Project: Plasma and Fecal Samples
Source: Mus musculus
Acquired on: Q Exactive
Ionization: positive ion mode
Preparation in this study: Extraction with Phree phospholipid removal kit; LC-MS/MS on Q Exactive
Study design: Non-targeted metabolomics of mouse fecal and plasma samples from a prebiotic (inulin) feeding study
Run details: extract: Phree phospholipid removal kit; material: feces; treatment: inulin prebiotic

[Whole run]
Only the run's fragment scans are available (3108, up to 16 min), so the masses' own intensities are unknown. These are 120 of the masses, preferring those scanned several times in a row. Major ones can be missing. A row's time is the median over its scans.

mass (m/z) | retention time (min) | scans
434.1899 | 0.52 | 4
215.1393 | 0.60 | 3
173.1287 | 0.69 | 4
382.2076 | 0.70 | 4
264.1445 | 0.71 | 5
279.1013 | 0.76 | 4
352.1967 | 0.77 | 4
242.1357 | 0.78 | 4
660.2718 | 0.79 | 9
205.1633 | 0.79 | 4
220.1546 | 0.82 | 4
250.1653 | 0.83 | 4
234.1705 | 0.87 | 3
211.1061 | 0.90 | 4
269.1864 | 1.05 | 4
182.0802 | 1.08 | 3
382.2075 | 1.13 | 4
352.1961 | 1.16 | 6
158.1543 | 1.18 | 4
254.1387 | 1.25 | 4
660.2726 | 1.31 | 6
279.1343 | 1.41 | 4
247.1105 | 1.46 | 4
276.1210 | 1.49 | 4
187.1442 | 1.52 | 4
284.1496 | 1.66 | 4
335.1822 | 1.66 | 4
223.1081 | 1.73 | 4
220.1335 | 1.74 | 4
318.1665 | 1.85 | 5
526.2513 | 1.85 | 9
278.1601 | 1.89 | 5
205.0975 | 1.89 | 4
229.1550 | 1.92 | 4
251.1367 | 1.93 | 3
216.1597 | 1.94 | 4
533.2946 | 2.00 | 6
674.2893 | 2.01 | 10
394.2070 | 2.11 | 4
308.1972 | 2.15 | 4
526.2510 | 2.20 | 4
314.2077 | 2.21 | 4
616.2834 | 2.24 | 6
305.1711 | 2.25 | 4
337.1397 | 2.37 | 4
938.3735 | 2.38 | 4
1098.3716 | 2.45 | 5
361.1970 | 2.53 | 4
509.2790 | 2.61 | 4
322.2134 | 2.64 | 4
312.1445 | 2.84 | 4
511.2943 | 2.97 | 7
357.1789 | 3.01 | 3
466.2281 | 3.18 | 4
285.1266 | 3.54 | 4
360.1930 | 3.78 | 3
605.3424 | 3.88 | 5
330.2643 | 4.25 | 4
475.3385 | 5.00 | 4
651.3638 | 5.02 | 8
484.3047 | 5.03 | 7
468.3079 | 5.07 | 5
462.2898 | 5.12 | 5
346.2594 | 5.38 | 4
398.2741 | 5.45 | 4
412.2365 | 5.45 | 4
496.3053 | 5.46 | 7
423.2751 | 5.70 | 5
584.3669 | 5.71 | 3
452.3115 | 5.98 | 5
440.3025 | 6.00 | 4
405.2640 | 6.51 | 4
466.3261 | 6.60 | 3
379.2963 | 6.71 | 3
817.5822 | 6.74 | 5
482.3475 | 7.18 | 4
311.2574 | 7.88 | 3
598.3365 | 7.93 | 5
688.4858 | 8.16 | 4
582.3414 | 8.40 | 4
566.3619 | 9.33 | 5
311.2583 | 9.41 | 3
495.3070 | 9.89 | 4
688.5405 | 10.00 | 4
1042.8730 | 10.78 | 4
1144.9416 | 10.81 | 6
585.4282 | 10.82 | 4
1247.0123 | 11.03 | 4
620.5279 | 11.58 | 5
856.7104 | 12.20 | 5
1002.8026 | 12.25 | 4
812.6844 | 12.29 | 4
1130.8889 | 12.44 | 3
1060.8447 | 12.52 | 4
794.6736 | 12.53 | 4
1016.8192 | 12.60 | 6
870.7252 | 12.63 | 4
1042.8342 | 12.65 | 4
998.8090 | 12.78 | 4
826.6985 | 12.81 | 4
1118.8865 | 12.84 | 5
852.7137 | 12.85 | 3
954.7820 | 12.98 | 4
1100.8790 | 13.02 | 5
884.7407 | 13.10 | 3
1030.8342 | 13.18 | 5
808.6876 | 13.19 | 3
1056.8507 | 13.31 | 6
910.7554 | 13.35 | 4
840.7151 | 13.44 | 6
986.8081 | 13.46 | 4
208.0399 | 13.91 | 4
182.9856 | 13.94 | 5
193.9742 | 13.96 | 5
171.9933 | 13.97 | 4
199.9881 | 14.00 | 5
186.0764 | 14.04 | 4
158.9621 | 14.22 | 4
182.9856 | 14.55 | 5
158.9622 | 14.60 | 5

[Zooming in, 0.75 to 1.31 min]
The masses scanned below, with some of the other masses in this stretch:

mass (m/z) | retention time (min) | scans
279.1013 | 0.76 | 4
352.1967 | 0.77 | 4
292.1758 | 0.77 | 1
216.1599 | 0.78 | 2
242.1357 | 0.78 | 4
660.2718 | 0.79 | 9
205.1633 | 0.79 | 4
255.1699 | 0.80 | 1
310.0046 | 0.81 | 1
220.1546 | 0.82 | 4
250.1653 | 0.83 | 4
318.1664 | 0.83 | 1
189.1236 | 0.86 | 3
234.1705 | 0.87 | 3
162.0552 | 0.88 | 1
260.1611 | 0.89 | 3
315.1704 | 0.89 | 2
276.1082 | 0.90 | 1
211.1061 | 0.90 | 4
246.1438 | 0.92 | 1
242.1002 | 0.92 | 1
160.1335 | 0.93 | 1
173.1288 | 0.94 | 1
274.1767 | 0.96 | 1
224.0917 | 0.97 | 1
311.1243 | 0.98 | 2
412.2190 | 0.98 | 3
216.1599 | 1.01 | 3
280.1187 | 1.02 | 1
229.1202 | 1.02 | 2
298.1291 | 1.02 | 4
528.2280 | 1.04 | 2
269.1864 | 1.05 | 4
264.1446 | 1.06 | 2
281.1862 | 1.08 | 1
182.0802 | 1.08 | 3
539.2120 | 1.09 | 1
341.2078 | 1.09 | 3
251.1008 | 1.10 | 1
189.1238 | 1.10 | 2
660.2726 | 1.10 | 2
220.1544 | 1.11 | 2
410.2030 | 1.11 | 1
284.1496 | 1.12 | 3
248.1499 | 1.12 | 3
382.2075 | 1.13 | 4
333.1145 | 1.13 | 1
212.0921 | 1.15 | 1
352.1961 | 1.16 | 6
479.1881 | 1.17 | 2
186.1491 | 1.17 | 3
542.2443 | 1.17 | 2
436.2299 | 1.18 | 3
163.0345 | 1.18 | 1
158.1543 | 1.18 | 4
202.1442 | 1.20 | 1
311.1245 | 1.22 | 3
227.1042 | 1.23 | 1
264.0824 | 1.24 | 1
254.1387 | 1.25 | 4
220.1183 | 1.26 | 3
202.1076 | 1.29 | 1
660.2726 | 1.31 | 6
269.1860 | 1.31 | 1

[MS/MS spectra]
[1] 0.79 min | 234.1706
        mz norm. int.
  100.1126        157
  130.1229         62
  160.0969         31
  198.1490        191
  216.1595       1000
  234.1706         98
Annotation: C11H24NO4+; most likely C11H23NO4 as [M+H]+. No structure assigned. Confidence 0.95.
Peak formulas, by exact mass: 100.1126 = C6H14N+ (C5H10O4 lost) | 130.1229 = C7H16NO+ (C4H8O3 lost) | 198.1490 = C11H20NO2+ (2 H2O lost) | 216.1595 = C11H22NO3+ (H2O lost) | 234.1706 = precursor
Ranked candidates for C11H23NO4 [M+H]+: 3,4,5-trihydroxy-2-(pentylamino)hexanal, CCCCCNC(C=O)C(O)C(O)C(C)O, p=0.08 | Sinbaglustat, CCCCCN1CC(O)C(O)C(O)C1CO, p=0.08 | something else, p=0.84

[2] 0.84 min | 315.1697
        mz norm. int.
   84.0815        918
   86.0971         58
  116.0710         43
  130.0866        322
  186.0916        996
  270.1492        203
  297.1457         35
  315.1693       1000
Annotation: Ion formula C18H23N2O3+; adduct and structure open. Confidence 0.98.
Peak formulas, by exact mass: 84.0815 = C5H10N+ | 86.0971 = C5H12N+ | 116.0710 = C5H10NO2+ (C13H13NO lost) | 130.0866 = C6H12NO2+ (C12H11NO lost) | 186.0916 = C12H12NO+ (C6H11NO2 lost) | 270.1492 = C17H20NO2+ (CH3NO lost) | 315.1693 = precursor

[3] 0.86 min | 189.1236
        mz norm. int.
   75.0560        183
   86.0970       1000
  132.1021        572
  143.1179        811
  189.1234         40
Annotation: C8H17N2O3+; most likely C8H16N2O3 as [M+H]+. No structure assigned. Confidence 0.98.
Peak formulas, by exact mass: 75.0560 = C2H7N2O+ (C6H10O2 lost) | 86.0970 = C5H12N+ (C3H5NO3 lost) | 132.1021 = C6H14NO2+ (C2H3NO lost) | 143.1179 = C7H15N2O+ (CH2O2 lost) | 189.1234 = precursor
Ranked candidates for C8H16N2O3 [M+H]+: Gly-Ile, CCC(C)C(NC(=O)CN)C(=O)O, p=0.16 | Gly-Leu, CC(C)CC(NC(=O)CN)C(=O)O, p=0.12 | something else, p=0.72

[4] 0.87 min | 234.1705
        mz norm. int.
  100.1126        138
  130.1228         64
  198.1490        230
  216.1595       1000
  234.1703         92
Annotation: C11H24NO4+; most likely C11H23NO4 as [M+H]+. No structure assigned. Confidence 0.95.
Peak formulas, by exact mass: 100.1126 = C6H14N+ (C5H10O4 lost) | 130.1228 = C7H16NO+ (C4H8O3 lost) | 198.1490 = C11H20NO2+ (2 H2O lost) | 216.1595 = C11H22NO3+ (H2O lost) | 234.1703 = precursor
Ranked candidates for C11H23NO4 [M+H]+: 3,4,5-trihydroxy-2-(pentylamino)hexanal, CCCCCNC(C=O)C(O)C(O)C(C)O, p=0.08 | Sinbaglustat, CCCCCN1CC(O)C(O)C(O)C1CO, p=0.08 | something else, p=0.84

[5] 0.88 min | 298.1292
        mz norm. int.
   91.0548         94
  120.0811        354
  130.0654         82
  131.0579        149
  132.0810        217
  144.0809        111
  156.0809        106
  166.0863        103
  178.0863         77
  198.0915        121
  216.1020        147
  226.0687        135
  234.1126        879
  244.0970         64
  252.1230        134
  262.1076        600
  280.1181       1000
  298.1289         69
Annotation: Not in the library, but it fragments like a known compound (O=CC(NC(Cc1ccccc1)C(=O)O)C(O)C(O)C(O)CO) offset by -30.0106 = -CH2O. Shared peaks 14, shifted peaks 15. Ion C14H20NO6+, neutral C14H19NO6. The scaffold is a hypothesis.
Peak formulas, by exact mass: 91.0548 = C7H7+ | 120.0811 = C8H10N+ (C6H10O6 lost) | 130.0654 = C9H8N+ (C5H12O6 lost) | 132.0810 = C9H10N+ (C5H10O6 lost) | 144.0809 = C10H10N+ (C4H10O6 lost) | 156.0809 = C11H10N+ | 166.0863 = C9H12NO2+ (C5H8O4 lost) | 178.0863 = C10H12NO2+ (C4H8O4 lost) | 198.0915 = C13H12NO+ | 216.1020 = C13H14NO2+ | 234.1126 = C13H16NO3+ (CH2O2 + H2O lost) | 244.0970 = C14H14NO3+ (3 H2O lost) | 252.1230 = C13H18NO4+ (CH2O2 lost) | 262.1076 = C14H16NO4+ (2 H2O lost) | 280.1181 = C14H18NO5+ (H2O lost) | 298.1289 = precursor

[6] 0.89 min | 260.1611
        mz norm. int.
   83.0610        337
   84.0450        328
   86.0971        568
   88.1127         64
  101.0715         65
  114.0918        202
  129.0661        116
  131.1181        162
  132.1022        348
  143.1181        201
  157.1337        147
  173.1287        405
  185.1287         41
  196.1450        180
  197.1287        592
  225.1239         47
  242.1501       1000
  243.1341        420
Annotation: C11H22N3O4+; most likely C11H21N3O4 as [M+H]+. No structure assigned. Confidence 0.97.
Peak formulas, by exact mass: 83.0610 = C4H7N2+ (C7H15NO4 lost) | 84.0450 = C4H6NO+ (C7H16N2O3 lost) | 86.0971 = C5H12N+ (C6H10N2O4 lost) | 88.1127 = C5H14N+ (C6H8N2O4 lost) | 101.0715 = C4H9N2O+ (C7H13NO3 lost) | 114.0918 = C6H12NO+ (C5H10N2O3 lost) | 129.0661 = C5H9N2O2+ (C6H13NO2 lost) | 131.1181 = C6H15N2O+ (C5H7NO3 lost) | 132.1022 = C6H14NO2+ (C5H8N2O2 lost) | 143.1181 = C7H15N2O+ (C4H7NO3 lost) | 157.1337 = C8H17N2O+ (C3H5NO3 lost) | 173.1287 = C8H17N2O2+ (C3H5NO2 lost) | 185.1287 = C9H17N2O2+ (C2H5NO2 lost) | 196.1450 = C10H18N3O+ (CH2O2 + H2O lost) | 197.1287 = C10H17N2O2+ (CH5NO2 lost) | 225.1239 = C11H17N2O3+ (H2O + NH3 lost) | 242.1501 = C11H20N3O3+ (H2O lost) | 243.1341 = C11H19N2O4+ (NH3 lost)
Ranked candidates for C11H21N3O4 [M+H]+: Gln-Ile, CCC(C)C(NC(=O)C(N)CCC(N)=O)C(=O)O, p=0.10 | Gln-Leu, CC(C)CC(NC(=O)C(N)CCC(N)=O)C(=O)O, p=0.06 | something else, p=0.84

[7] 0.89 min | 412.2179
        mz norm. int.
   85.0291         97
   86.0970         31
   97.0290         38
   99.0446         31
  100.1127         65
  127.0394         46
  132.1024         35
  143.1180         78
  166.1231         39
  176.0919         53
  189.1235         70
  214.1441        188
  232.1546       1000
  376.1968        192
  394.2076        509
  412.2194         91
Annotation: Tentative composition C17H34NO10+. Confidence 0.56.
Peak formulas, by exact mass: 85.0291 = C4H5O2+ | 100.1127 = C6H14N+ | 127.0394 = C6H7O3+ | 176.0919 = C7H14NO4+ | 214.1441 = C11H20NO3+ (C6H14O7 lost) | 232.1546 = C11H22NO4+ (C6H12O6 lost) | 376.1968 = C17H30NO8+ (2 H2O lost) | 394.2076 = C17H32NO9+ (H2O lost) | 412.2194 = precursor

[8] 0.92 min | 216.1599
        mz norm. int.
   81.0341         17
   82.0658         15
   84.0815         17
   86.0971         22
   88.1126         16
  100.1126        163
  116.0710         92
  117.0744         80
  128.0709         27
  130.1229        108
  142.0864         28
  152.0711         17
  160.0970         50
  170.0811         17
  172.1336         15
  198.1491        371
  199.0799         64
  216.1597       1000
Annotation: Ion formula C11H22NO3+; adduct and structure open. Confidence 0.98.
Peak formulas, by exact mass: 81.0341 = C5H5O+ | 82.0658 = C5H8N+ (C6H14O3 lost) | 84.0815 = C5H10N+ (C6H12O3 lost) | 86.0971 = C5H12N+ (C6H10O3 lost) | 88.1126 = C5H14N+ (C6H8O3 lost) | 100.1126 = C6H14N+ (C5H8O3 lost) | 116.0710 = C5H10NO2+ (C6H12O lost) | 128.0709 = C6H10NO2+ (C5H12O lost) | 130.1229 = C7H16NO+ (C4H6O2 lost) | 142.0864 = C7H12NO2+ (C4H10O lost) | 160.0970 = C7H14NO3+ (C4H8 lost) | 172.1336 = C9H18NO2+ (C2H4O lost) | 198.1491 = C11H20NO2+ (H2O lost) | 216.1597 = precursor

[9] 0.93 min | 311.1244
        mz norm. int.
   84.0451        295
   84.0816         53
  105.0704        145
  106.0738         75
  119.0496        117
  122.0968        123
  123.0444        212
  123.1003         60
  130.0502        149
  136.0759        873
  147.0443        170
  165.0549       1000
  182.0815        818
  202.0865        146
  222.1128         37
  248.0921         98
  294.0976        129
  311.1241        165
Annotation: Putatively Glutamyltyrosine (C14H18N2O6, [M+H]+): C(Cc1ccc(O)cc1)(N=C(O)CCC(N)C(=O)O)C(=O)O.
Peak formulas, by exact mass: 84.0451 = C4H6NO+ | 119.0496 = C8H7O+ (C6H12N2O5 lost) | 123.0444 = C7H7O2+ (C7H12N2O4 lost) | 130.0502 = C5H8NO3+ (C9H11NO3 lost) | 136.0759 = C8H10NO+ tyrosine immonium | 147.0443 = C9H7O2+ (C5H12N2O4 lost) | 165.0549 = C9H9O3+ (piece *C(Cc1ccc(O)cc1)C(=O)O) | 182.0815 = C9H12NO3+ (C5H7NO3 lost) | 202.0865 = C12H12NO2+ (C2H7NO4 lost) | 248.0921 = C13H14NO4+ (CH5NO2 lost) | 294.0976 = C14H16NO6+ (NH3 lost) | 311.1241 = precursor

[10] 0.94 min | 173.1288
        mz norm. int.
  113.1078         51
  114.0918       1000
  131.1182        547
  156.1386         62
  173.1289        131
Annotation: Ion formula C8H17N2O2+; adduct and structure open. Confidence 1.00.
Peak formulas, by exact mass: 113.1078 = C6H13N2+ (C2H4O2 lost) | 114.0918 = C6H12NO+ (C2H5NO lost) | 131.1182 = C6H15N2O+ (C2H2O lost) | 173.1289 = precursor

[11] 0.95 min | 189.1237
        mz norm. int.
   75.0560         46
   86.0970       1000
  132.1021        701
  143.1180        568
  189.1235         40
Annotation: C8H17N2O3+; most likely C8H16N2O3 as [M+H]+. No structure assigned. Confidence 0.98.
Peak formulas, by exact mass: 75.0560 = C2H7N2O+ (C6H10O2 lost) | 86.0970 = C5H12N+ (C3H5NO3 lost) | 132.1021 = C6H14NO2+ (C2H3NO lost) | 143.1180 = C7H15N2O+ (CH2O2 lost) | 189.1235 = precursor
Ranked candidates for C8H16N2O3 [M+H]+: Gly-Ile, CCC(C)C(NC(=O)CN)C(=O)O, p=0.08 | Gly-Leu, CC(C)CC(NC(=O)CN)C(=O)O, p=0.08 | something else, p=0.84

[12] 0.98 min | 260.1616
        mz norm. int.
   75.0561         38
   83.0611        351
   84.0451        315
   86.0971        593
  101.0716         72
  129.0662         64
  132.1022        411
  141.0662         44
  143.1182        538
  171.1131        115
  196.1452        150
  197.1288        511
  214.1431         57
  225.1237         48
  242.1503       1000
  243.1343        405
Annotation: C11H22N3O4+; most likely C11H21N3O4 as [M+H]+. No structure assigned. Confidence 0.98.
Peak formulas, by exact mass: 83.0611 = C4H7N2+ (C7H15NO4 lost) | 84.0451 = C4H6NO+ (C7H16N2O3 lost) | 86.0971 = C5H12N+ (C6H10N2O4 lost) | 101.0716 = C4H9N2O+ (C7H13NO3 lost) | 129.0662 = C5H9N2O2+ (C6H13NO2 lost) | 132.1022 = C6H14NO2+ (C5H8N2O2 lost) | 141.0662 = C6H9N2O2+ (C5H13NO2 lost) | 143.1182 = C7H15N2O+ (C4H7NO3 lost) | 171.1131 = C8H15N2O2+ (C3H7NO2 lost) | 196.1452 = C10H18N3O+ (CH2O2 + H2O lost) | 197.1288 = C10H17N2O2+ (CH5NO2 lost) | 225.1237 = C11H17N2O3+ (H2O + NH3 lost) | 242.1503 = C11H20N3O3+ (H2O lost) | 243.1343 = C11H19N2O4+ (NH3 lost)
Ranked candidates for C11H21N3O4 [M+H]+: Gln-Ile, CCC(C)C(NC(=O)C(N)CCC(N)=O)C(=O)O, p=0.10 | Gln-Leu, CC(C)CC(NC(=O)C(N)CCC(N)=O)C(=O)O, p=0.06 | something else, p=0.84

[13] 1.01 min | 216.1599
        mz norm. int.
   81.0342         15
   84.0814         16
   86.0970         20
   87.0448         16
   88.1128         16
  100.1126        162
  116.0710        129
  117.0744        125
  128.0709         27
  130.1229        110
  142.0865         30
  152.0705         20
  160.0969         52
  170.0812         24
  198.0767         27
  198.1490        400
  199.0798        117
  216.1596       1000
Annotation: Tentative composition C11H22NO3+. Confidence 0.74.
Peak formulas, by exact mass: 84.0814 = C5H10N+ (C6H12O3 lost) | 86.0970 = C5H12N+ (C6H10O3 lost) | 87.0448 = C4H7O2+ (C7H15NO lost) | 88.1128 = C5H14N+ (C6H8O3 lost) | 100.1126 = C6H14N+ (C5H8O3 lost) | 116.0710 = C5H10NO2+ (C6H12O lost) | 128.0709 = C6H10NO2+ (C5H12O lost) | 130.1229 = C7H16NO+ (C4H6O2 lost) | 142.0865 = C7H12NO2+ (C4H10O lost) | 160.0969 = C7H14NO3+ (C4H8 lost) | 198.1490 = C11H20NO2+ (H2O lost) | 216.1596 = precursor

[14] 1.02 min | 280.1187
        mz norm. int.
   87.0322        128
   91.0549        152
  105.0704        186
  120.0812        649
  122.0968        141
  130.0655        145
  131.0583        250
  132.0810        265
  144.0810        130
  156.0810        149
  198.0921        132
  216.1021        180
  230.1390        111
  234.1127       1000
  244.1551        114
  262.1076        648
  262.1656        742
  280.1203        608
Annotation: Losses from the precursor: H2O to 262.1076, CH2O2 to 234.1127, CH2O2 + H2O to 216.1021. Fragments with one fitting formula: 156.0810 C11H10N+, 144.0810 C10H10N+, 132.0810 C9H10N+, 130.0655 C9H8N+, 122.0968 C8H12N+, 120.0812 C8H10N+, 105.0704 C8H9+, 91.0549 C7H7+.

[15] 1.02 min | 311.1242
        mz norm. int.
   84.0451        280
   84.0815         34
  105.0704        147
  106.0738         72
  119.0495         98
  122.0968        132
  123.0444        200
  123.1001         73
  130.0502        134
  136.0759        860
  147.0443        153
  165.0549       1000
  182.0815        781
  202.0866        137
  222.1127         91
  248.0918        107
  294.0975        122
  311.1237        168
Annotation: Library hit: Glutamyltyrosine; C14H18N2O6; [M+H]+; NC(CCC(O)=NC(Cc1ccc(O)cc1)C(=O)O)C(=O)O.
Peak formulas, by exact mass: 84.0451 = C4H6NO+ | 119.0495 = C8H7O+ (C6H12N2O5 lost) | 123.0444 = C7H7O2+ (C7H12N2O4 lost) | 130.0502 = C5H8NO3+ (C9H11NO3 lost) | 136.0759 = C8H10NO+ tyrosine immonium | 147.0443 = C9H7O2+ (C5H12N2O4 lost) | 165.0549 = C9H9O3+ (piece *C(Cc1ccc(O)cc1)C(=O)O) | 182.0815 = C9H12NO3+ (C5H7NO3 lost) | 202.0866 = C12H12NO2+ (C2H7NO4 lost) | 248.0918 = C13H14NO4+ (CH5NO2 lost) | 294.0975 = C14H16NO6+ (NH3 lost) | 311.1237 = precursor

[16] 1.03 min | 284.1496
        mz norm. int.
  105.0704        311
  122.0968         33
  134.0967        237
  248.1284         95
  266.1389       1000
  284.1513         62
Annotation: C14H22NO5+; most likely C14H21NO5 as [M+H]+. No structure assigned. Confidence 0.98.
Peak formulas, by exact mass: 105.0704 = C8H9+ (C6H13NO5 lost) | 134.0967 = C9H12N+ (C5H10O5 lost) | 248.1284 = C14H18NO3+ (2 H2O lost) | 266.1389 = C14H20NO4+ (H2O lost) | 284.1513 = precursor
Ranked candidates for C14H21NO5 [M+H]+: 3,4,5,6-tetrahydroxy-2-(2-phenylethylamino)hexanal, O=CC(NCCc1ccccc1)C(O)C(O)C(O)CO, p=0.14 | OCC1OC(O)(CNCCc2ccccc2)C(O)C1O (in silico), p=0.05 | OC1COC(O)(CNCCc2ccccc2)C(O)C1O (in silico), p=0.05 | OCC1(O)OC(CNCCc2ccccc2)C(O)C1O, p=0.03 | something else, p=0.73

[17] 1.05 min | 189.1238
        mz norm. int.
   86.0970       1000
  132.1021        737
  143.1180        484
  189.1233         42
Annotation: C8H17N2O3+; most likely C8H16N2O3 as [M+H]+. No structure assigned. Confidence 0.98.
Peak formulas, by exact mass: 86.0970 = C5H12N+ (C3H5NO3 lost) | 132.1021 = C6H14NO2+ (C2H3NO lost) | 143.1180 = C7H15N2O+ (CH2O2 lost) | 189.1233 = precursor
Ranked candidates for C8H16N2O3 [M+H]+: Gly-Ile, CCC(C)C(NC(=O)CN)C(=O)O, p=0.16 | Gly-Leu, CC(C)CC(NC(=O)CN)C(=O)O, p=0.12 | something else, p=0.72

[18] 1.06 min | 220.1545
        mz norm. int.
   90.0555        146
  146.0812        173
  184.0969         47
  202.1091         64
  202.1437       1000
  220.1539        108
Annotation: Ion formula C10H22NO4+; adduct and structure open. Confidence 1.00.
Peak formulas, by exact mass: 90.0555 = C3H8NO2+ (C7H14O2 lost) | 146.0812 = C6H12NO3+ (C4H10O lost) | 202.1437 = C10H20NO3+ (H2O lost) | 220.1539 = precursor

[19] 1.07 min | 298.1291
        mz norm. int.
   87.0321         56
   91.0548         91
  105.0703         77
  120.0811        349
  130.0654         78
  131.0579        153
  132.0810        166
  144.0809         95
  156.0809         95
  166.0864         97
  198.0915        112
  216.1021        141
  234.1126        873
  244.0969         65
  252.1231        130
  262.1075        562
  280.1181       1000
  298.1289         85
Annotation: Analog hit: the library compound | O=CC(NC(Cc1ccccc1)C(=O)O)C(O)C(O)C(O)CO | [M+H]+ | delta -30.0106 | -CH2O. 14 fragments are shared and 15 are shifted. So [M+H]+ of C14H19NO6. The formula is firmer than the structure.
Peak formulas, by exact mass: 91.0548 = C7H7+ | 105.0703 = C8H9+ (C6H11NO6 lost) | 120.0811 = C8H10N+ (C6H10O6 lost) | 130.0654 = C9H8N+ (C5H12O6 lost) | 132.0810 = C9H10N+ (C5H10O6 lost) | 144.0809 = C10H10N+ (C4H10O6 lost) | 156.0809 = C11H10N+ | 166.0864 = C9H12NO2+ (C5H8O4 lost) | 198.0915 = C13H12NO+ | 216.1021 = C13H14NO2+ | 234.1126 = C13H16NO3+ (CH2O2 + H2O lost) | 244.0969 = C14H14NO3+ (3 H2O lost) | 252.1231 = C13H18NO4+ (CH2O2 lost) | 262.1075 = C14H16NO4+ (2 H2O lost) | 280.1181 = C14H18NO5+ (H2O lost) | 298.1289 = precursor

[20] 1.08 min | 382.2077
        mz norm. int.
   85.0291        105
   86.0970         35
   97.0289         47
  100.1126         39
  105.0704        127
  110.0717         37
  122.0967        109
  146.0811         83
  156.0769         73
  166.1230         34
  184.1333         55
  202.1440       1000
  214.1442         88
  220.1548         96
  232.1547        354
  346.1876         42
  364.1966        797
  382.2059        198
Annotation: C16H32NO9+; most likely C16H31NO9 as [M+H]+. No structure assigned. Confidence 0.92.
Peak formulas, by exact mass: 85.0291 = C4H5O2+ | 97.0289 = C5H5O2+ | 105.0704 = C8H9+ | 122.0967 = C8H12N+ | 146.0811 = C6H12NO3+ | 184.1333 = C10H18NO2+ (C6H14O7 lost) | 202.1440 = C10H20NO3+ (C6H12O6 lost) | 214.1442 = C11H20NO3+ (C5H12O6 lost) | 220.1548 = C10H22NO4+ (C6H10O5 lost) | 232.1547 = C11H22NO4+ (C5H10O5 lost) | 346.1876 = C16H28NO7+ (2 H2O lost) | 364.1966 = C16H30NO8+ (H2O lost) | 382.2059 = precursor

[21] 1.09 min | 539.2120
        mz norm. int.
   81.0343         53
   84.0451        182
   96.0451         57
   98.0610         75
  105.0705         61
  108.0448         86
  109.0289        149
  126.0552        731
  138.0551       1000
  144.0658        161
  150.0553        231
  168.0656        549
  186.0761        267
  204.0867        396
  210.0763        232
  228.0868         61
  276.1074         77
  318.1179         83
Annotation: [M+H]+ of C21H34N2O14; probably (NAG)(DAM)-None, CC(=O)NC1C(OC2C(COC(C)=O)OC(O)C(NC(C)=O)C2OC(C)C(=O)O)OC(CO)C(O)C1O or a near isomer. Confidence 0.74.
Peak formulas, by exact mass: 81.0343 = C5H5O+ | 84.0451 = C4H6NO+ | 96.0451 = C5H6NO+ | 98.0610 = C5H8NO+ | 105.0705 = C8H9+ | 108.0448 = C6H6NO+ | 109.0289 = C6H5O2+ | 126.0552 = C6H8NO2+ | 138.0551 = C7H8NO2+ | 144.0658 = C6H10NO3+ | 150.0553 = C8H8NO2+ | 168.0656 = C8H10NO3+ | 186.0761 = C8H12NO4+ | 204.0867 = C8H14NO5+ | 210.0763 = C10H12NO4+ | 228.0868 = C10H14NO5+ | 276.1074 = C11H18NO7+ | 318.1179 = C13H20NO8+
Ranked candidates for C21H34N2O14 [M+H]+: (NAG)(DAM)-None, CC(=O)NC1C(OC2C(COC(C)=O)OC(O)C(NC(C)=O)C2OC(C)C(=O)O)OC(CO)C(O)C1O, p=0.46 | (DAG)(NAM)-None, CC(=O)NC1C(OC2C(CO)OC(O)C(NC(C)=O)C2OC(C)C(=O)O)OC(COC(C)=O)C(O)C1O, p=0.03 | something else, p=0.51

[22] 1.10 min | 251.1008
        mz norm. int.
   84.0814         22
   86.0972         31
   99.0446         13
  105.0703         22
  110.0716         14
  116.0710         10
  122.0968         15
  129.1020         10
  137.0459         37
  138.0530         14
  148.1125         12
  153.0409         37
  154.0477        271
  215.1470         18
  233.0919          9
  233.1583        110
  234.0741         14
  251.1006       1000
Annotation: C10H16N2NaO4+; most likely C10H16N2O4 as [M+Na]+. No structure assigned. This ion alone may not settle the call. Confidence 0.92.
Peak formulas, by exact mass: 84.0814 = C5H10N+ (C5H6NNaO4 lost) | 86.0972 = C5H12N+ (C5H4NNaO4 lost) | 99.0446 = C5H7O2+ (C5H9N2NaO2 lost) | 105.0703 = C8H9+ (C2H7N2NaO4 lost) | 122.0968 = C8H12N+ (C2H4NNaO4 lost) | 138.0530 = C5H9NNaO2+ (C5H7NO2 lost) | 154.0477 = C5H9NNaO3+ (C5H7NO lost) | 234.0741 = C10H13NNaO4+ (NH3 lost) | 251.1006 = precursor

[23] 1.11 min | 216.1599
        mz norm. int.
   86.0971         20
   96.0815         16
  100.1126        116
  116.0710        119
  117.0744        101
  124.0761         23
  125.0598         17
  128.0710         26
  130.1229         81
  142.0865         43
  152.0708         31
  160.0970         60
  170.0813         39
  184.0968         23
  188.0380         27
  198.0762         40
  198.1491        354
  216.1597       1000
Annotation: Tentative composition C11H22NO3+. Confidence 0.74.
Peak formulas, by exact mass: 86.0971 = C5H12N+ (C6H10O3 lost) | 96.0815 = C6H10N+ (C5H12O3 lost) | 100.1126 = C6H14N+ (C5H8O3 lost) | 116.0710 = C5H10NO2+ (C6H12O lost) | 128.0710 = C6H10NO2+ (C5H12O lost) | 130.1229 = C7H16NO+ (C4H6O2 lost) | 142.0865 = C7H12NO2+ (C4H10O lost) | 160.0970 = C7H14NO3+ (C4H8 lost) | 198.1491 = C11H20NO2+ (H2O lost) | 216.1597 = precursor

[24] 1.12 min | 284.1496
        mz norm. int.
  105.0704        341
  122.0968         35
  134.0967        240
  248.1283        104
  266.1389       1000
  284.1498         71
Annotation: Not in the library, but it fragments like a known compound (OCC(O)C(O)C(O)C(CO)NCCc1ccccc1) offset by -2.0157 = -H2. 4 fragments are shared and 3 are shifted. That gives C14H21NO5 ([M+H]+). Probably two fewer hydrogens (one more ring or double bond); the site is not known.
Peak formulas, by exact mass: 105.0704 = C8H9+ (C6H13NO5 lost) | 122.0968 = C8H12N+ (C6H10O5 lost) | 134.0967 = C9H12N+ (C5H10O5 lost) | 248.1283 = C14H18NO3+ (2 H2O lost) | 266.1389 = C14H20NO4+ (H2O lost) | 284.1498 = precursor

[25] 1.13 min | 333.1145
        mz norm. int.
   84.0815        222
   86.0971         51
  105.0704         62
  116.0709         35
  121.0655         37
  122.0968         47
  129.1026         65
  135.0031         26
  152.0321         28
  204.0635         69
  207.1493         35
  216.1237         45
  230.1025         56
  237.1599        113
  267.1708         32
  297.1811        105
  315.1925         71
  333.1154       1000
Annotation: Fragments with one fitting formula: 129.1026 C6H13N2O+, 122.0968 C8H12N+, 121.0655 C8H9O+, 116.0709 C5H10NO2+, 105.0704 C8H9+, 86.0971 C5H12N+, 84.0815 C5H10N+.

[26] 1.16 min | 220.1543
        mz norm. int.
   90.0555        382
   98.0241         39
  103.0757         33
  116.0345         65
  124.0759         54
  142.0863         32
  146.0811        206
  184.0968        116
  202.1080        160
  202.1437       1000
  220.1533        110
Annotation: Ion formula C10H22NO4+; adduct and structure open. Confidence 1.00.
Peak formulas, by exact mass: 90.0555 = C3H8NO2+ (C7H14O2 lost) | 116.0345 = C4H6NO3+ | 124.0759 = C7H10NO+ | 146.0811 = C6H12NO3+ (C4H10O lost) | 202.1437 = C10H20NO3+ (H2O lost) | 220.1533 = precursor

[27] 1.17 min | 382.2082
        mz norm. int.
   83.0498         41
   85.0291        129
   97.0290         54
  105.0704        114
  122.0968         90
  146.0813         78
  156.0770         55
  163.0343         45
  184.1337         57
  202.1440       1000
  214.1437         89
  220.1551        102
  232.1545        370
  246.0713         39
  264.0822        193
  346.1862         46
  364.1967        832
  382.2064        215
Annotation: C16H32NO9+; most likely C16H31NO9 as [M+H]+. No structure assigned. Confidence 0.92.
Peak formulas, by exact mass: 83.0498 = C5H7O+ | 85.0291 = C4H5O2+ | 97.0290 = C5H5O2+ | 105.0704 = C8H9+ | 122.0968 = C8H12N+ | 146.0813 = C6H12NO3+ | 184.1337 = C10H18NO2+ (C6H14O7 lost) | 202.1440 = C10H20NO3+ (C6H12O6 lost) | 214.1437 = C11H20NO3+ (C5H12O6 lost) | 220.1551 = C10H22NO4+ (C6H10O5 lost) | 232.1545 = C11H22NO4+ (C5H10O5 lost) | 346.1862 = C16H28NO7+ (2 H2O lost) | 364.1967 = C16H30NO8+ (H2O lost) | 382.2064 = precursor

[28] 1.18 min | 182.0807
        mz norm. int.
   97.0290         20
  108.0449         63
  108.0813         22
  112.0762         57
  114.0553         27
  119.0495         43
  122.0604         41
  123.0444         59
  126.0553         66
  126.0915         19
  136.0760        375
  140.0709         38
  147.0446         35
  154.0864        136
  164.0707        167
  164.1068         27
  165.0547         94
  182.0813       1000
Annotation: Ion formula C9H12NO3+; adduct and structure open. Confidence 1.00.
Peak formulas, by exact mass: 97.0290 = C5H5O2+ (C4H7NO lost) | 108.0449 = C6H6NO+ (C3H6O2 lost) | 108.0813 = C7H10N+ (C2H2O3 lost) | 112.0762 = C6H10NO+ (C3H2O2 lost) | 114.0553 = C5H8NO2+ (C4H4O lost) | 119.0495 = C8H7O+ (CH5NO2 lost) | 122.0604 = C7H8NO+ (C2H4O2 lost) | 123.0444 = C7H7O2+ (C2H5NO lost) | 126.0553 = C6H8NO2+ (C3H4O lost) | 126.0915 = C7H12NO+ (C2O2 lost) | 136.0760 = C8H10NO+ (CH2O2 lost) | 140.0709 = C7H10NO2+ (C2H2O lost) | 147.0446 = C9H7O2+ (H2O + NH3 lost) | 154.0864 = C8H12NO2+ (CO lost) | 164.0707 = C9H10NO2+ (H2O lost) | 165.0547 = C9H9O3+ (NH3 lost) | 182.0813 = precursor

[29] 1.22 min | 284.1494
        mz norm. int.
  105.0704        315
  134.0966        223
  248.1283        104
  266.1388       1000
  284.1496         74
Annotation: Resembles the [M+H]+ spectrum of a known compound (OCC(O)C(O)C(O)C(CO)NCCc1ccccc1, m/z 286.1649); the precursor differs by -H2. (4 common, 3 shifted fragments) That gives C14H21NO5 ([M+H]+). Likely change: two fewer hydrogens (one more ring or double bond).
Peak formulas, by exact mass: 105.0704 = C8H9+ (C6H13NO5 lost) | 134.0966 = C9H12N+ (C5H10O5 lost) | 248.1283 = C14H18NO3+ (2 H2O lost) | 266.1388 = C14H20NO4+ (H2O lost) | 284.1496 = precursor

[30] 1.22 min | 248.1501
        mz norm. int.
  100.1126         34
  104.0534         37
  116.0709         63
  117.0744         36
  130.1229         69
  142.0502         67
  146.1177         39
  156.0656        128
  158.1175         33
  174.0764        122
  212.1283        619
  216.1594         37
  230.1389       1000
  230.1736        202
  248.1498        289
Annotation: C11H22NO5+; most likely C11H21NO5 as [M+H]+. No structure assigned. Confidence 0.75.
Peak formulas, by exact mass: 116.0709 = C5H10NO2+ (C6H12O3 lost) | 130.1229 = C7H16NO+ (C4H6O4 lost) | 174.0764 = C7H12NO4+ (C4H10O lost) | 212.1283 = C11H18NO3+ (2 H2O lost) | 230.1389 = C11H20NO4+ (H2O lost) | 248.1498 = precursor

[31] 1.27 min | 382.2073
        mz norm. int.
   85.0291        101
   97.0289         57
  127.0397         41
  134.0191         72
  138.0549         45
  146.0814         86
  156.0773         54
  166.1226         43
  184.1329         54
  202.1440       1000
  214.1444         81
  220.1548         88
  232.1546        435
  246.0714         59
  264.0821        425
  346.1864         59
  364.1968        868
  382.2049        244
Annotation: C16H32NO9+; most likely C16H31NO9 as [M+H]+. No structure assigned. Confidence 0.91.
Peak formulas, by exact mass: 85.0291 = C4H5O2+ | 97.0289 = C5H5O2+ | 127.0397 = C6H7O3+ | 138.0549 = C7H8NO2+ | 146.0814 = C6H12NO3+ | 166.1226 = C10H16NO+ | 184.1329 = C10H18NO2+ (C6H14O7 lost) | 202.1440 = C10H20NO3+ (C6H12O6 lost) | 214.1444 = C11H20NO3+ (C5H12O6 lost) | 220.1548 = C10H22NO4+ (C6H10O5 lost) | 232.1546 = C11H22NO4+ (C5H10O5 lost) | 346.1864 = C16H28NO7+ (2 H2O lost) | 364.1968 = C16H30NO8+ (H2O lost) | 382.2049 = precursor

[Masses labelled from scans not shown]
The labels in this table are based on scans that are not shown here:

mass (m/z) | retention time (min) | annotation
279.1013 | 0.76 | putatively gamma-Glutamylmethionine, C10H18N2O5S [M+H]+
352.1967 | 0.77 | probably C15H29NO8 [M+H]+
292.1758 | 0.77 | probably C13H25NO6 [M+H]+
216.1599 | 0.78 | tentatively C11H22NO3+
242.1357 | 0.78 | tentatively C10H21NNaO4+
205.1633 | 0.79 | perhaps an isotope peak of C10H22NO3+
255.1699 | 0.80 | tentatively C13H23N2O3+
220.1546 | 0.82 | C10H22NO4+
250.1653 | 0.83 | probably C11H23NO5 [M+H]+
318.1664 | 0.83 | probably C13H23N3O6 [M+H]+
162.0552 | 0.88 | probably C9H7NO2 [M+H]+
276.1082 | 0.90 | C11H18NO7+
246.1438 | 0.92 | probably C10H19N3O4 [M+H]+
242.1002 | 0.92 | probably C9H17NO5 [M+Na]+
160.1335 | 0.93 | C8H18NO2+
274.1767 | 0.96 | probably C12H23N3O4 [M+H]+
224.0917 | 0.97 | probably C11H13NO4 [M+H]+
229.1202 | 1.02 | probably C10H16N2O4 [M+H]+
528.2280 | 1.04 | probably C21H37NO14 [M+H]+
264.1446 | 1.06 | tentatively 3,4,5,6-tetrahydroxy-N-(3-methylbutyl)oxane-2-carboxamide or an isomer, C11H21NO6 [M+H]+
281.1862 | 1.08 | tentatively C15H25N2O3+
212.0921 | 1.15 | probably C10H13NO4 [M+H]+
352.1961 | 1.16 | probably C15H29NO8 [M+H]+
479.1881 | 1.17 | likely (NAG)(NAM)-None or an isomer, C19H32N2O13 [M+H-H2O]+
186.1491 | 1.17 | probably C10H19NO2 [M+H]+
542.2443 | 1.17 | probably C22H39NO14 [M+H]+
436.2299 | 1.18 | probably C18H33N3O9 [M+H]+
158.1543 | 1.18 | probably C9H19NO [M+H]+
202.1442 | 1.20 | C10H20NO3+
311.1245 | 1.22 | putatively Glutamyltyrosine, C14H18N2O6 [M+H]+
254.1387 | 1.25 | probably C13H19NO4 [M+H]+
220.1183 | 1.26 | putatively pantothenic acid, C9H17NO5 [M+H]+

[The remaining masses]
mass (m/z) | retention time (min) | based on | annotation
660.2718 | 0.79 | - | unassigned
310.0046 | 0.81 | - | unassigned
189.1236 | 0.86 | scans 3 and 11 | probably C8H16N2O3 [M+H]+
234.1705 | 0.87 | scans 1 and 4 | probably C11H23NO4 [M+H]+
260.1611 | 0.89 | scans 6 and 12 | probably C11H21N3O4 [M+H]+
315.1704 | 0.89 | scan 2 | C18H23N2O3+
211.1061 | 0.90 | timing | probably [M+Na]+ of the molecule that gives 189.1236 (C8H16N2O3)
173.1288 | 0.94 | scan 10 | C8H17N2O2+
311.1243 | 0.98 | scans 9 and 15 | putatively Glutamyltyrosine, C14H18N2O6 [M+H]+
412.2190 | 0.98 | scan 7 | tentatively C17H34NO10+
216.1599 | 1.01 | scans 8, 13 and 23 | C11H22NO3+
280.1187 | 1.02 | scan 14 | unassigned
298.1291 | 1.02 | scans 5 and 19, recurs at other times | probably C14H19NO6 [M+H]+ (perhaps background, or a peak's tail)
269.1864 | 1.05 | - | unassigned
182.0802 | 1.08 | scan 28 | C9H12NO3+
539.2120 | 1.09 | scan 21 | likely (NAG)(DAM)-None or an isomer, C21H34N2O14 [M+H]+
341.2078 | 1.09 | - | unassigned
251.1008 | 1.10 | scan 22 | probably C10H16N2O4 [M+Na]+
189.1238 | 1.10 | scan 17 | probably C8H16N2O3 [M+H]+
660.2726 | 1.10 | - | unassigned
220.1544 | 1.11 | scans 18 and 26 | C10H22NO4+
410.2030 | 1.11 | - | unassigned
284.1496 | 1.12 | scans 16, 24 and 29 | probably C14H21NO5 [M+H]+
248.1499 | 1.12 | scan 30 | probably C11H21NO5 [M+H]+
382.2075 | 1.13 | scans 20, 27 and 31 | probably C16H31NO9 [M+H]+
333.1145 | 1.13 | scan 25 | unassigned
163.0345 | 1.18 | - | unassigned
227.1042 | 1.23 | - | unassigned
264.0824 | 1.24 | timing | probably [M+2Na-H]+ of the molecule that gives 220.1183 (putatively pantothenic acid)
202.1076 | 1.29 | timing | probably [M+H-H2O]+ of the molecule that gives 220.1183 (putatively pantothenic acid)
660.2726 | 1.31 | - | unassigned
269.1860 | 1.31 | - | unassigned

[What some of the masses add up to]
- At 0.86 min, 2 masses probably come from one molecule, C8H16N2O3: 189.1236 [M+H]+ and 211.1061 [M+Na]+.
- At 1.26 min, 3 masses probably come from one molecule, putatively pantothenic acid (C9H17NO5): 220.1183 [M+H]+, 202.1076 [M+H-H2O]+ and 264.0824 [M+2Na-H]+.